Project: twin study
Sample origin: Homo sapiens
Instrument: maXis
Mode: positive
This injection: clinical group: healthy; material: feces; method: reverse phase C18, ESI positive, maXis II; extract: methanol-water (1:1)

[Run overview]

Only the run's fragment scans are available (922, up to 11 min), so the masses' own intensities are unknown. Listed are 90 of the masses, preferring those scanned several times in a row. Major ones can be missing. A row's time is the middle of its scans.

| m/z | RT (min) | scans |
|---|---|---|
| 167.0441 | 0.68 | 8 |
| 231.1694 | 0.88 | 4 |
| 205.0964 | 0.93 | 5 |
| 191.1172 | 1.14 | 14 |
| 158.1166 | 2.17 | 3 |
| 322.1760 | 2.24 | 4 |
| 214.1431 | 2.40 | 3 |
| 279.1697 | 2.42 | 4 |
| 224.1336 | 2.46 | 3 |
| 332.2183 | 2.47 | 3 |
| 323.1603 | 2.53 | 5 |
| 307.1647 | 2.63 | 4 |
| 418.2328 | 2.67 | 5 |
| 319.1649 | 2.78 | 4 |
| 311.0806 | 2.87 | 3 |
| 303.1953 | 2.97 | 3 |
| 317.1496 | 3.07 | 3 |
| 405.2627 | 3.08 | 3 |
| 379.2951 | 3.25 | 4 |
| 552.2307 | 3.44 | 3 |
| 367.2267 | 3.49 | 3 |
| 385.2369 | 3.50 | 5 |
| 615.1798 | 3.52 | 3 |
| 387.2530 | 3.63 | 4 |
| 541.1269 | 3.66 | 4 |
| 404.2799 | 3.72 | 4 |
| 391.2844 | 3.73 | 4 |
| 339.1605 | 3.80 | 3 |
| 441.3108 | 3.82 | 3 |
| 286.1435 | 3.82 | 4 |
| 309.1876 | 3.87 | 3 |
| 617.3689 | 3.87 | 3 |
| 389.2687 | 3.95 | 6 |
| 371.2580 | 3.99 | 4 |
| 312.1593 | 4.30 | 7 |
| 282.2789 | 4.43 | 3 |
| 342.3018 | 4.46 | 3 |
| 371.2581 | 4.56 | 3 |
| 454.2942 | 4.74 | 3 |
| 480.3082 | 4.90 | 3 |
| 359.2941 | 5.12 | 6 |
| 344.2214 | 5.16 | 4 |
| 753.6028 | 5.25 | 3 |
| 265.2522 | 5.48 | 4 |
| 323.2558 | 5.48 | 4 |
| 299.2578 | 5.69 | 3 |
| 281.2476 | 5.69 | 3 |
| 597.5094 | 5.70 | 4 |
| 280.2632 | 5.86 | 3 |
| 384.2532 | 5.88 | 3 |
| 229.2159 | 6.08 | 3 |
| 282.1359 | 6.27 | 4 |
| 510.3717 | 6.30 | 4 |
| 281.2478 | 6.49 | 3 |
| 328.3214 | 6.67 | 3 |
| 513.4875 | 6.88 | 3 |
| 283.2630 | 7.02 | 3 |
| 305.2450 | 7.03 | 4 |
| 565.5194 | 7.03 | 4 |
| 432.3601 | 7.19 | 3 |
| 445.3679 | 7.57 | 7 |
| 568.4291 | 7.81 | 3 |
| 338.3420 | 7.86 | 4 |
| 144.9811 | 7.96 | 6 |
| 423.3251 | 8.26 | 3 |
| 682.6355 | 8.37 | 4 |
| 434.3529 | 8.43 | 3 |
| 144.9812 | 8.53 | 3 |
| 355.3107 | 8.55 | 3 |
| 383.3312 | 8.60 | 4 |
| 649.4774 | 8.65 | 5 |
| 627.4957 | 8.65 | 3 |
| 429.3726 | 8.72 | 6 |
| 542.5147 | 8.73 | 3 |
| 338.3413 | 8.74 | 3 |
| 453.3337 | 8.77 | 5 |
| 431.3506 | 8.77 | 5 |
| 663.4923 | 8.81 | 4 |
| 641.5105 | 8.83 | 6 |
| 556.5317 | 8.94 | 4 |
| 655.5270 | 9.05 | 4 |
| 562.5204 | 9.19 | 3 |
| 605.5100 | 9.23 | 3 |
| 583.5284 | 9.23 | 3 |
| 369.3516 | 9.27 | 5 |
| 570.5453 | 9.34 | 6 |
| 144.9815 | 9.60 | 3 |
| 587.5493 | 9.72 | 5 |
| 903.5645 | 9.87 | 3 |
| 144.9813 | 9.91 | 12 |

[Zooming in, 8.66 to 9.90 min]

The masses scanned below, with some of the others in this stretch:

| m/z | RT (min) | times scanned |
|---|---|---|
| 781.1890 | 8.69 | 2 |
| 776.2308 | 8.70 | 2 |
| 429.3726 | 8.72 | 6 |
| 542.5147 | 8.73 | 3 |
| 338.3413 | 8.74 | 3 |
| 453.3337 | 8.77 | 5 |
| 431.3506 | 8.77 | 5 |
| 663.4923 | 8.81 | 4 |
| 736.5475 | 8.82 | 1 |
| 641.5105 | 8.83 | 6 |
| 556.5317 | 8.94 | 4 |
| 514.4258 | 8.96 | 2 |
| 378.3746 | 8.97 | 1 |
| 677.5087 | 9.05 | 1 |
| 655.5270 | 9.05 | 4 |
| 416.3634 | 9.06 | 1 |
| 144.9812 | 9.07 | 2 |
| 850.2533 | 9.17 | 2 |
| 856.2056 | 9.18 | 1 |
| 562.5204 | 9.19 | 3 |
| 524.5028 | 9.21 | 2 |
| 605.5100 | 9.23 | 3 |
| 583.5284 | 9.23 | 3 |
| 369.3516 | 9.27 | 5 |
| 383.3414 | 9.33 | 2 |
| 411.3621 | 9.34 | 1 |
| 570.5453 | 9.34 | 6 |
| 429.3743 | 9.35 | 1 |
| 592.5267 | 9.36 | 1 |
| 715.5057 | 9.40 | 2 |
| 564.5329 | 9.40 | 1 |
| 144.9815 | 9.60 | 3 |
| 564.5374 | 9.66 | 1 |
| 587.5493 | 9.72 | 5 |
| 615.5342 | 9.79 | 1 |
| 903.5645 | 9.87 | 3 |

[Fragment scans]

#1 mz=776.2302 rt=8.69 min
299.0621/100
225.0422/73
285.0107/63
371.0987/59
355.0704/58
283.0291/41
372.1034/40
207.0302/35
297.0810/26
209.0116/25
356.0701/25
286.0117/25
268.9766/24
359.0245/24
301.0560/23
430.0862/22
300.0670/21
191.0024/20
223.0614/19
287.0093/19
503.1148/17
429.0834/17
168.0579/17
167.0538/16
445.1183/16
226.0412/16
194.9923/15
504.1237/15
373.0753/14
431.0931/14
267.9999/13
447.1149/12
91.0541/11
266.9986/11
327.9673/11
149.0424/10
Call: Reads as siloxane background ion.

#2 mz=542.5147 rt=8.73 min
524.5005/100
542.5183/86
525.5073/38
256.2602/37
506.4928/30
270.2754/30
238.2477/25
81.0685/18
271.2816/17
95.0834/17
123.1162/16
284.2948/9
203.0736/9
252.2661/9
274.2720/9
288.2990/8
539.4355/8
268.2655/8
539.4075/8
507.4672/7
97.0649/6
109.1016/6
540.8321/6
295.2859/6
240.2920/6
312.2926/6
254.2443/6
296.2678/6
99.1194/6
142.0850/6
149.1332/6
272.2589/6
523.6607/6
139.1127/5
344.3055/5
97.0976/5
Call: Mass differences fit H2O to 524.5005, 2 H2O to 506.4928. By mass alone: 123.1162 C9H15+, 109.1016 C8H13+, 97.0649 C6H9O+.

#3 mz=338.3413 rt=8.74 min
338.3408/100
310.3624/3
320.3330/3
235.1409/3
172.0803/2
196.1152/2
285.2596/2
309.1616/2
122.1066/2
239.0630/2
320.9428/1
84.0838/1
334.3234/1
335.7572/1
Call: Ion formula probably C22H44NO+. A better scan would help confirm this.

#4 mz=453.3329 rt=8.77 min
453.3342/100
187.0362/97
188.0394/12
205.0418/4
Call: Ion formula probably C28H46NaO3+.
Possible structures for C28H46O3 [M+Na]+ (probability): 11% Cc1c(O)cc2c(c1C=O)OC(C)(CCCC(C)CCCC(C)CCCC(C)C)CC2; 10% Cc1cc(O)c(C=O)c2c1OC(C)(CCCC(C)CCCC(C)CCCC(C)C)CC2; 6% CC(=O)c1c(O)ccc2c1OC(C)(CCCC(C)CCCC(C)CCCC(C)C)CC2; 4% CC(=O)c1cc2c(cc1O)OC(C)(CCCC(C)CCCC(C)CCCC(C)C)CC2; 69% something else
Peak assignments: m/z 187.0362 C9H8NaO3+; m/z 453.3342 C28H46NaO3+ (precursor)

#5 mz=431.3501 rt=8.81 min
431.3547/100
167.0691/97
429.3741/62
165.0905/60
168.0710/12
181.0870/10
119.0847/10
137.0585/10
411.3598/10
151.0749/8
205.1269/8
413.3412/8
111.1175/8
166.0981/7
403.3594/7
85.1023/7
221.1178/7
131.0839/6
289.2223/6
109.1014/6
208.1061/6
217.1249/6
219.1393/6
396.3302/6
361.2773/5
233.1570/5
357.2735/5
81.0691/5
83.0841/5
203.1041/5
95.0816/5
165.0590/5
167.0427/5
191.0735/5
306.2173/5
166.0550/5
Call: By mass alone: 119.0847 C9H11+, 109.1014 C8H13+, 81.0691 C6H9+.

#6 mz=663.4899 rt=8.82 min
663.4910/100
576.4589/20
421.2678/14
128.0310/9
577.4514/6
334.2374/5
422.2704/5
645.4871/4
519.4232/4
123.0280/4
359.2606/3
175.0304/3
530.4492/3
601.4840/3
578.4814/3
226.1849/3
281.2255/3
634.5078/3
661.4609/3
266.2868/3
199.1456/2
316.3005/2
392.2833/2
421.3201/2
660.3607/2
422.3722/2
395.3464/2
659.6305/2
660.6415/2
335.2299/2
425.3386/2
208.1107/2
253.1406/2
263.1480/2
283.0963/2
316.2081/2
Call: Ion formula probably C36H68N2NaO7+. A better scan would help confirm this.
Possible structures for C36H68N2O7 [M+Na]+ (probability): 32% CC(C)CCCCCCCCCCCC(=O)OC(CCCCCCCCCCC(C)C)CC(=O)NCC(=O)NC(CO)C(=O)O; 11% Topostin D (D640), CCCCCCCCCCCCCC(CC(=O)NCC(=O)NC(CO)C(=O)O)OC(=O)CCCCCCCCCCCC(C)C; 57% something else
Peak assignments: m/z 123.0280 C3H7O5+; m/z 128.0310 C3H7NNaO3+; m/z 208.1107 C15H14N+; m/z 253.1406 C12H22NaO4+; m/z 263.1480 C12H23O6+; m/z 281.2255 C21H29+; m/z 316.2081 C14H31NNaO5+; m/z 316.3005 C22H38N+; m/z 334.2374 C20H32NO3+; m/z 359.2606 C26H33N+•; m/z 395.3464 C23H48NaO3+; m/z 421.2678 C21H38N2NaO5+; m/z 422.3722 C28H49NNa+; m/z 425.3386 C27H46NaO2+; m/z 530.4492 C32H61NNaO3+; m/z 577.4514 C32H62N2NaO5+; m/z 663.4910 C36H68N2NaO7+ (precursor)

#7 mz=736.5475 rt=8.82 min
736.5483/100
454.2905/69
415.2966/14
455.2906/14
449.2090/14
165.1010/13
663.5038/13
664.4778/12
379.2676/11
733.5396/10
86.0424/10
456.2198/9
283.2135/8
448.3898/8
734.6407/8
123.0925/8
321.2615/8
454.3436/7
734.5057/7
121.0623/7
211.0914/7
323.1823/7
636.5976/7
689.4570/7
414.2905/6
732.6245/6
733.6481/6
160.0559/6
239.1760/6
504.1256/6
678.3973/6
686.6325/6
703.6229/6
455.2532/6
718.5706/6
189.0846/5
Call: Ion formula probably C46H74NO6+. A better scan would help confirm this.

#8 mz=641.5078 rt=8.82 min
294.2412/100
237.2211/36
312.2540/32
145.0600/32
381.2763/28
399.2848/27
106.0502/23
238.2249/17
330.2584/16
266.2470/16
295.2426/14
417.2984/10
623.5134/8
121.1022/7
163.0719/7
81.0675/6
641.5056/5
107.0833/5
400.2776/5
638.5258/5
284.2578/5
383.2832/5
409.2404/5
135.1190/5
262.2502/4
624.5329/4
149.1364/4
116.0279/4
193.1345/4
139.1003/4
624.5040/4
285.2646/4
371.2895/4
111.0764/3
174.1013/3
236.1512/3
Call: Ion C36H69N2O7+, likely [M+H]+ of C36H68N2O7; structure open. Likely class: Carboxylic acids and derivatives.
Possible structures for C36H68N2O7 [M+H]+ (probability): 13% CC(C)CCCCCCCCCCCC(=O)OC(CCCCCCCCCCC(C)C)CC(=O)NCC(=O)NC(CO)C(=O)O; 11% NAGlySer 15:0/16:0, CCCCCCCCCCCCCCC(=O)OC(CCCCCCCC)CCCCCCC(=O)NCC(=O)NC(CO)C(=O)O; 9% Topostin D (D640), CCCCCCCCCCCCCC(CC(=O)NCC(=O)NC(CO)C(=O)O)OC(=O)CCCCCCCCCCCC(C)C; 67% something else
Peak assignments: m/z 106.0502 C3H8NO3+; m/z 145.0600 C5H9N2O3+; m/z 237.2211 C16H29O+; m/z 266.2470 C17H32NO+; m/z 284.2578 C17H34NO2+; m/z 294.2412 C18H32NO2+; m/z 399.2848 C21H39N2O5+; m/z 641.5056 C36H69N2O7+ (precursor)

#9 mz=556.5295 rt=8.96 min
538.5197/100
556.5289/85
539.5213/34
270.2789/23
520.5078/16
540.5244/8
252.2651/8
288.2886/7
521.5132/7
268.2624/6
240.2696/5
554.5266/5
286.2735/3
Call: Ion C34H70NO4+, likely [M+H]+ of C34H69NO4; structure open. Likely class: Sphingolipids.
Peak assignments: m/z 268.2624 C17H34NO+; m/z 270.2789 C17H36NO+; m/z 288.2886 C17H38NO2+; m/z 520.5078 C34H66NO2+; m/z 538.5197 C34H68NO3+; m/z 556.5289 C34H70NO4+ (precursor)

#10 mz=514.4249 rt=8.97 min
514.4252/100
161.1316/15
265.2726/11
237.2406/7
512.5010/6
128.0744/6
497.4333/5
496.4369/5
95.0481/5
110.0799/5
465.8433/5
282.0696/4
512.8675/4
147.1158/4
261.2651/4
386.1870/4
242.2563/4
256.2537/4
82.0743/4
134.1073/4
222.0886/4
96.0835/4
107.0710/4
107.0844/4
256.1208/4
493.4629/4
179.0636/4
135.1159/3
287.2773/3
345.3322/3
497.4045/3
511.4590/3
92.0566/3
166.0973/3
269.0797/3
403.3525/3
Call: Ion formula probably C33H56NO3+.

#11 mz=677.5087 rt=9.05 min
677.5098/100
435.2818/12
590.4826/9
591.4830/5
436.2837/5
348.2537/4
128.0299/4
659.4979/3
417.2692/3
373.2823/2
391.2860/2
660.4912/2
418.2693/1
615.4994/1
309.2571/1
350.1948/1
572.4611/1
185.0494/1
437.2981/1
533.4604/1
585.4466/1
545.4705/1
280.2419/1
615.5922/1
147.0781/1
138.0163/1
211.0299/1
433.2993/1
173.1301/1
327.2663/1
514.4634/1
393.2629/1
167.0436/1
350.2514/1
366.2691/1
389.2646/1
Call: Ion C37H70N2NaO7+, likely [M+Na]+ of C37H70N2O7; structure open. Likely class: Carboxylic acids and derivatives.
Possible structures for C37H70N2O7 [M+Na]+ (probability): 48% CC(C)CCCCCCCCCCCC(=O)OC(CCCCCCCCCCCC(C)C)CC(=O)NCC(=O)NC(CO)C(=O)O; 7% NAGlySer 15:0/17:0, CCCCCCCCCCCCCCC(=O)OC(CCCCCCCC)CCCCCCCC(=O)NCC(=O)NC(CO)C(=O)O; 5% CCCC(C)CCCCCCCCCC(CC(=O)NCC(=O)NC(CO)C(=O)O)OC(=O)CCCCCCCCCCCC(C)C; 40% something else
Peak assignments: m/z 138.0163 C4H5NNaO3+; m/z 147.0781 C8H12NaO+; m/z 167.0436 C7H7N2O3+; m/z 309.2571 C23H33+; m/z 348.2537 C21H34NO3+; m/z 350.1948 C19H28NO5+; m/z 350.2514 C17H36NO6+; m/z 373.2823 C21H38N2NaO2+; m/z 393.2629 C23H37O5+; m/z 417.2692 C22H38N2NaO4+; m/z 418.2693 C23H39NaO5+•; m/z 433.2993 C23H42N2NaO4+; m/z 435.2818 C22H40N2NaO5+; m/z 533.4604 C31H62N2NaO3+; m/z 572.4611 C34H63NNaO4+; m/z 659.4979 C37H68N2NaO6+; m/z 677.5098 C37H70N2NaO7+ (precursor)

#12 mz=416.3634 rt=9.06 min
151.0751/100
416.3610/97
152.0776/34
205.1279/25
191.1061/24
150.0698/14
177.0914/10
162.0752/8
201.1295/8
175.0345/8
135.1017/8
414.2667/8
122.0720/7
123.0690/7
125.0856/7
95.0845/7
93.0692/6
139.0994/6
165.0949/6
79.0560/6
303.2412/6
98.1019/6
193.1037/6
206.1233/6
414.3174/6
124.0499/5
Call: By mass alone: 135.1017 C6H15O3+, 95.0845 C7H11+, 93.0692 C7H9+.

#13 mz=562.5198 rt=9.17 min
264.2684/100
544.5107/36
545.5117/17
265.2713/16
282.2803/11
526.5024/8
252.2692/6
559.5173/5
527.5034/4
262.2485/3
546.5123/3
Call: Fragments are those of a ceramide. Mass fits Cer 18:1;O2/18:2, C36H67NO3, as [M+H]+.
Peak assignments: m/z 252.2692 C17H34N+; m/z 264.2684 C18H34N+

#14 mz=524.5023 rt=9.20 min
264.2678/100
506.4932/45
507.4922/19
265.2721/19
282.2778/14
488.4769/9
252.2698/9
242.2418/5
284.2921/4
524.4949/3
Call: Fragments are those of a ceramide. Mass fits Cer 18:1;O2/15:0, C33H65NO3, as [M+H]+.
Peak assignments: m/z 264.2678 C18H34N+; m/z 282.2778 C18H36NO+; m/z 506.4932 C33H64NO2+

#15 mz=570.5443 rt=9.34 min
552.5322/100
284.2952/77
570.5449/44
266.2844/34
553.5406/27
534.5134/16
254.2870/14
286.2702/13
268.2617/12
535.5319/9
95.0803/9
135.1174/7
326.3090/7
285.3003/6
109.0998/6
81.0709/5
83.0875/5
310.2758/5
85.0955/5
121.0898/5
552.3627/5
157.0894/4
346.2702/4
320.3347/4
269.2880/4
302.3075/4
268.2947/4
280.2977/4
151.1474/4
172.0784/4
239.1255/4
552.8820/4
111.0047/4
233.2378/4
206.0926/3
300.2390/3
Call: Ion C35H72NO4+, likely [M+H]+ of C35H71NO4; structure open.
Peak assignments: m/z 109.0998 C8H13+; m/z 266.2844 C18H36N+; m/z 268.2617 C17H34NO+; m/z 284.2952 C18H38NO+; m/z 552.5322 C35H70NO3+; m/z 570.5449 C35H72NO4+ (precursor)

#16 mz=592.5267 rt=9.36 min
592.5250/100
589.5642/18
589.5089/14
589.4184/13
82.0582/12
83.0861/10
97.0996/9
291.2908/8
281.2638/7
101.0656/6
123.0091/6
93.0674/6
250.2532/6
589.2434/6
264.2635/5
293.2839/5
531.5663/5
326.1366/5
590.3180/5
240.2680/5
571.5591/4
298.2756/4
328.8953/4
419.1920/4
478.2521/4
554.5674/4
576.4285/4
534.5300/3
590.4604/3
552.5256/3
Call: Comes out with scan 15, and the two masses fit one molecule, C35H71NO4, as [M+H]+ there and [M+Na]+ here. That would make the ion C35H71NNaO4+.

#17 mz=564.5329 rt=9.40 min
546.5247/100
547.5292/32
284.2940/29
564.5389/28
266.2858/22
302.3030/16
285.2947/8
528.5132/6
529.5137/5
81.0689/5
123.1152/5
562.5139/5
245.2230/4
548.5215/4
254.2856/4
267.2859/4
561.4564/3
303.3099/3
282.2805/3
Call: Ion C36H70NO3+, likely [M+H]+ of C36H69NO3; structure open. Likely class: Sphingolipids.
Peak assignments: m/z 81.0689 C6H9+; m/z 284.2940 C18H38NO+; m/z 302.3030 C18H40NO2+; m/z 528.5132 C36H66NO+; m/z 546.5247 C36H68NO2+; m/z 564.5389 C36H70NO3+ (precursor)

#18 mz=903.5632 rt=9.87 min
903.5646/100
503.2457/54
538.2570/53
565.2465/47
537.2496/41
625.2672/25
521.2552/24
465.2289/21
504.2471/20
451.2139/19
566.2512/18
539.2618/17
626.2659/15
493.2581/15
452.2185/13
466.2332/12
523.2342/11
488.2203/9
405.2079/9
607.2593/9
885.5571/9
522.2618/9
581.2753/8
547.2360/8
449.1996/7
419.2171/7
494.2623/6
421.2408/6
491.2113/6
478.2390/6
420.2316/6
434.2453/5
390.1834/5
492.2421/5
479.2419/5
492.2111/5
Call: Tentatively C=Cc1c(C)c2cc3nc(c4c5nc(cc6[nH]c(cc1[nH]2)c(C)c6CC)C(C)=C5C(=O)OC4(O)C(=O)OC)C(CCC(=O)OCC=C(C)CCCC(C)CCCC(C)CCCC(C)C)C3C or a related isomer (C55H74N4O7, [M+H]+). Likely class: Tetrapyrroles and derivatives.
Peak assignments: m/z 390.1834 C28H24NO+; m/z 419.2171 C22H31N2O6+; m/z 420.2316 C30H30NO+; m/z 421.2408 C21H33N4O5+; m/z 434.2453 C31H32NO+; m/z 488.2203 C33H30NO3+; m/z 491.2113 C35H27N2O+; m/z 492.2111 C27H30N3O6+; m/z 492.2421 C35H30N3+; m/z 503.2457 C25H35N4O7+; m/z 521.2552 C32H33N4O3+; m/z 522.2618 C34H36NO4+; m/z 523.2342 C31H31N4O4+; m/z 537.2496 C32H33N4O4+; m/z 538.2570 C34H36NO5+; m/z 547.2360 C35H33NO5+•; m/z 565.2465 C35H35NO6+•; m/z 581.2753 C34H37N4O5+; m/z 625.2672 C35H37N4O7+; m/z 903.5646 C55H75N4O7+ (precursor)

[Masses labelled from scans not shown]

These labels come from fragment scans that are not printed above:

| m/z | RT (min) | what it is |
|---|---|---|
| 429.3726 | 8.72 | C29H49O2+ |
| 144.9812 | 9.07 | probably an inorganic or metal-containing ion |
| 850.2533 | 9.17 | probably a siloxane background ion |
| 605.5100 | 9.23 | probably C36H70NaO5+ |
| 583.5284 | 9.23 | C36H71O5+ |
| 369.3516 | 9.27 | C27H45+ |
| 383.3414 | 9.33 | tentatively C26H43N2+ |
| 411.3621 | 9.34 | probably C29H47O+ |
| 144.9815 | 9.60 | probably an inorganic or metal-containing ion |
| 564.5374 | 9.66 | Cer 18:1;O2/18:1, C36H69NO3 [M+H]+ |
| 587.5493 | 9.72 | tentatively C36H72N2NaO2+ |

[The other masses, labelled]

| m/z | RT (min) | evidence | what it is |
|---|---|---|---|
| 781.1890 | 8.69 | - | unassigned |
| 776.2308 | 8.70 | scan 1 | probably a siloxane background ion |
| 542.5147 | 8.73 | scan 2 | unassigned |
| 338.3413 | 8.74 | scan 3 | tentatively C22H44NO+ |
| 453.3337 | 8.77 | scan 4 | tentatively C28H46NaO3+ |
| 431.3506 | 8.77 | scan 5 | unassigned |
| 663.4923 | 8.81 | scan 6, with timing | probably [M+Na]+ of the molecule that gives 641.5105 (C36H68N2O7) |
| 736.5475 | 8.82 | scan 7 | tentatively C46H74NO6+ |
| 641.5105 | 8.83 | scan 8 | probably C36H68N2O7 [M+H]+ |
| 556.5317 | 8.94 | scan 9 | probably C34H69NO4 [M+H]+ |
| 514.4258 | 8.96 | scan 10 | tentatively C33H56NO3+ |
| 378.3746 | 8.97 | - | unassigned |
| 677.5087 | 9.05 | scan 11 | probably C37H70N2O7 [M+Na]+ |
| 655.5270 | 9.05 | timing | probably [M+H]+ of the molecule that gives 677.5087 (C37H70N2O7) |
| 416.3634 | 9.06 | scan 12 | unassigned |
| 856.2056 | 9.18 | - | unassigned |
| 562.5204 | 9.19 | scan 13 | Cer 18:1;O2/18:2, C36H67NO3 [M+H]+ |
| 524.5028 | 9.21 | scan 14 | Cer 18:1;O2/15:0, C33H65NO3 [M+H]+ |
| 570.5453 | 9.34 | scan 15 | probably C35H71NO4 [M+H]+ |
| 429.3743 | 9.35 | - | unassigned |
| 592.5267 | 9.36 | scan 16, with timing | probably [M+Na]+ of the molecule that gives 570.5453 (C35H71NO4) |
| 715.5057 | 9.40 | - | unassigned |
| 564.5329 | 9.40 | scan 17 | probably C36H69NO3 [M+H]+ |
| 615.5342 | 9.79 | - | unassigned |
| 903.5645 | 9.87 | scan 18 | tentatively C=Cc1c(C)c2cc3nc(c4c5nc(cc6[nH]c(cc1[nH]2)c(C)c6CC)C(C)=C5C(=O)OC4(O)C(=O)OC)C(CCC(=O)OCC=C(C)CCCC(C)CCCC(C)CCCC(C)C)C3C or an isomer, C55H74N4O7 [M+H]+ |

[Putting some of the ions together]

- At 8.83 min, 2 masses probably come from one molecule, C36H68N2O7: 641.5105 [M+H]+ and 663.4923 [M+Na]+.
- At 9.05 min, 2 masses probably come from one molecule, C37H70N2O7: 677.5087 [M+Na]+ and 655.5270 [M+H]+.
- At 9.34 min, 2 masses probably come from one molecule, C35H71NO4: 570.5453 [M+H]+ and 592.5267 [M+Na]+.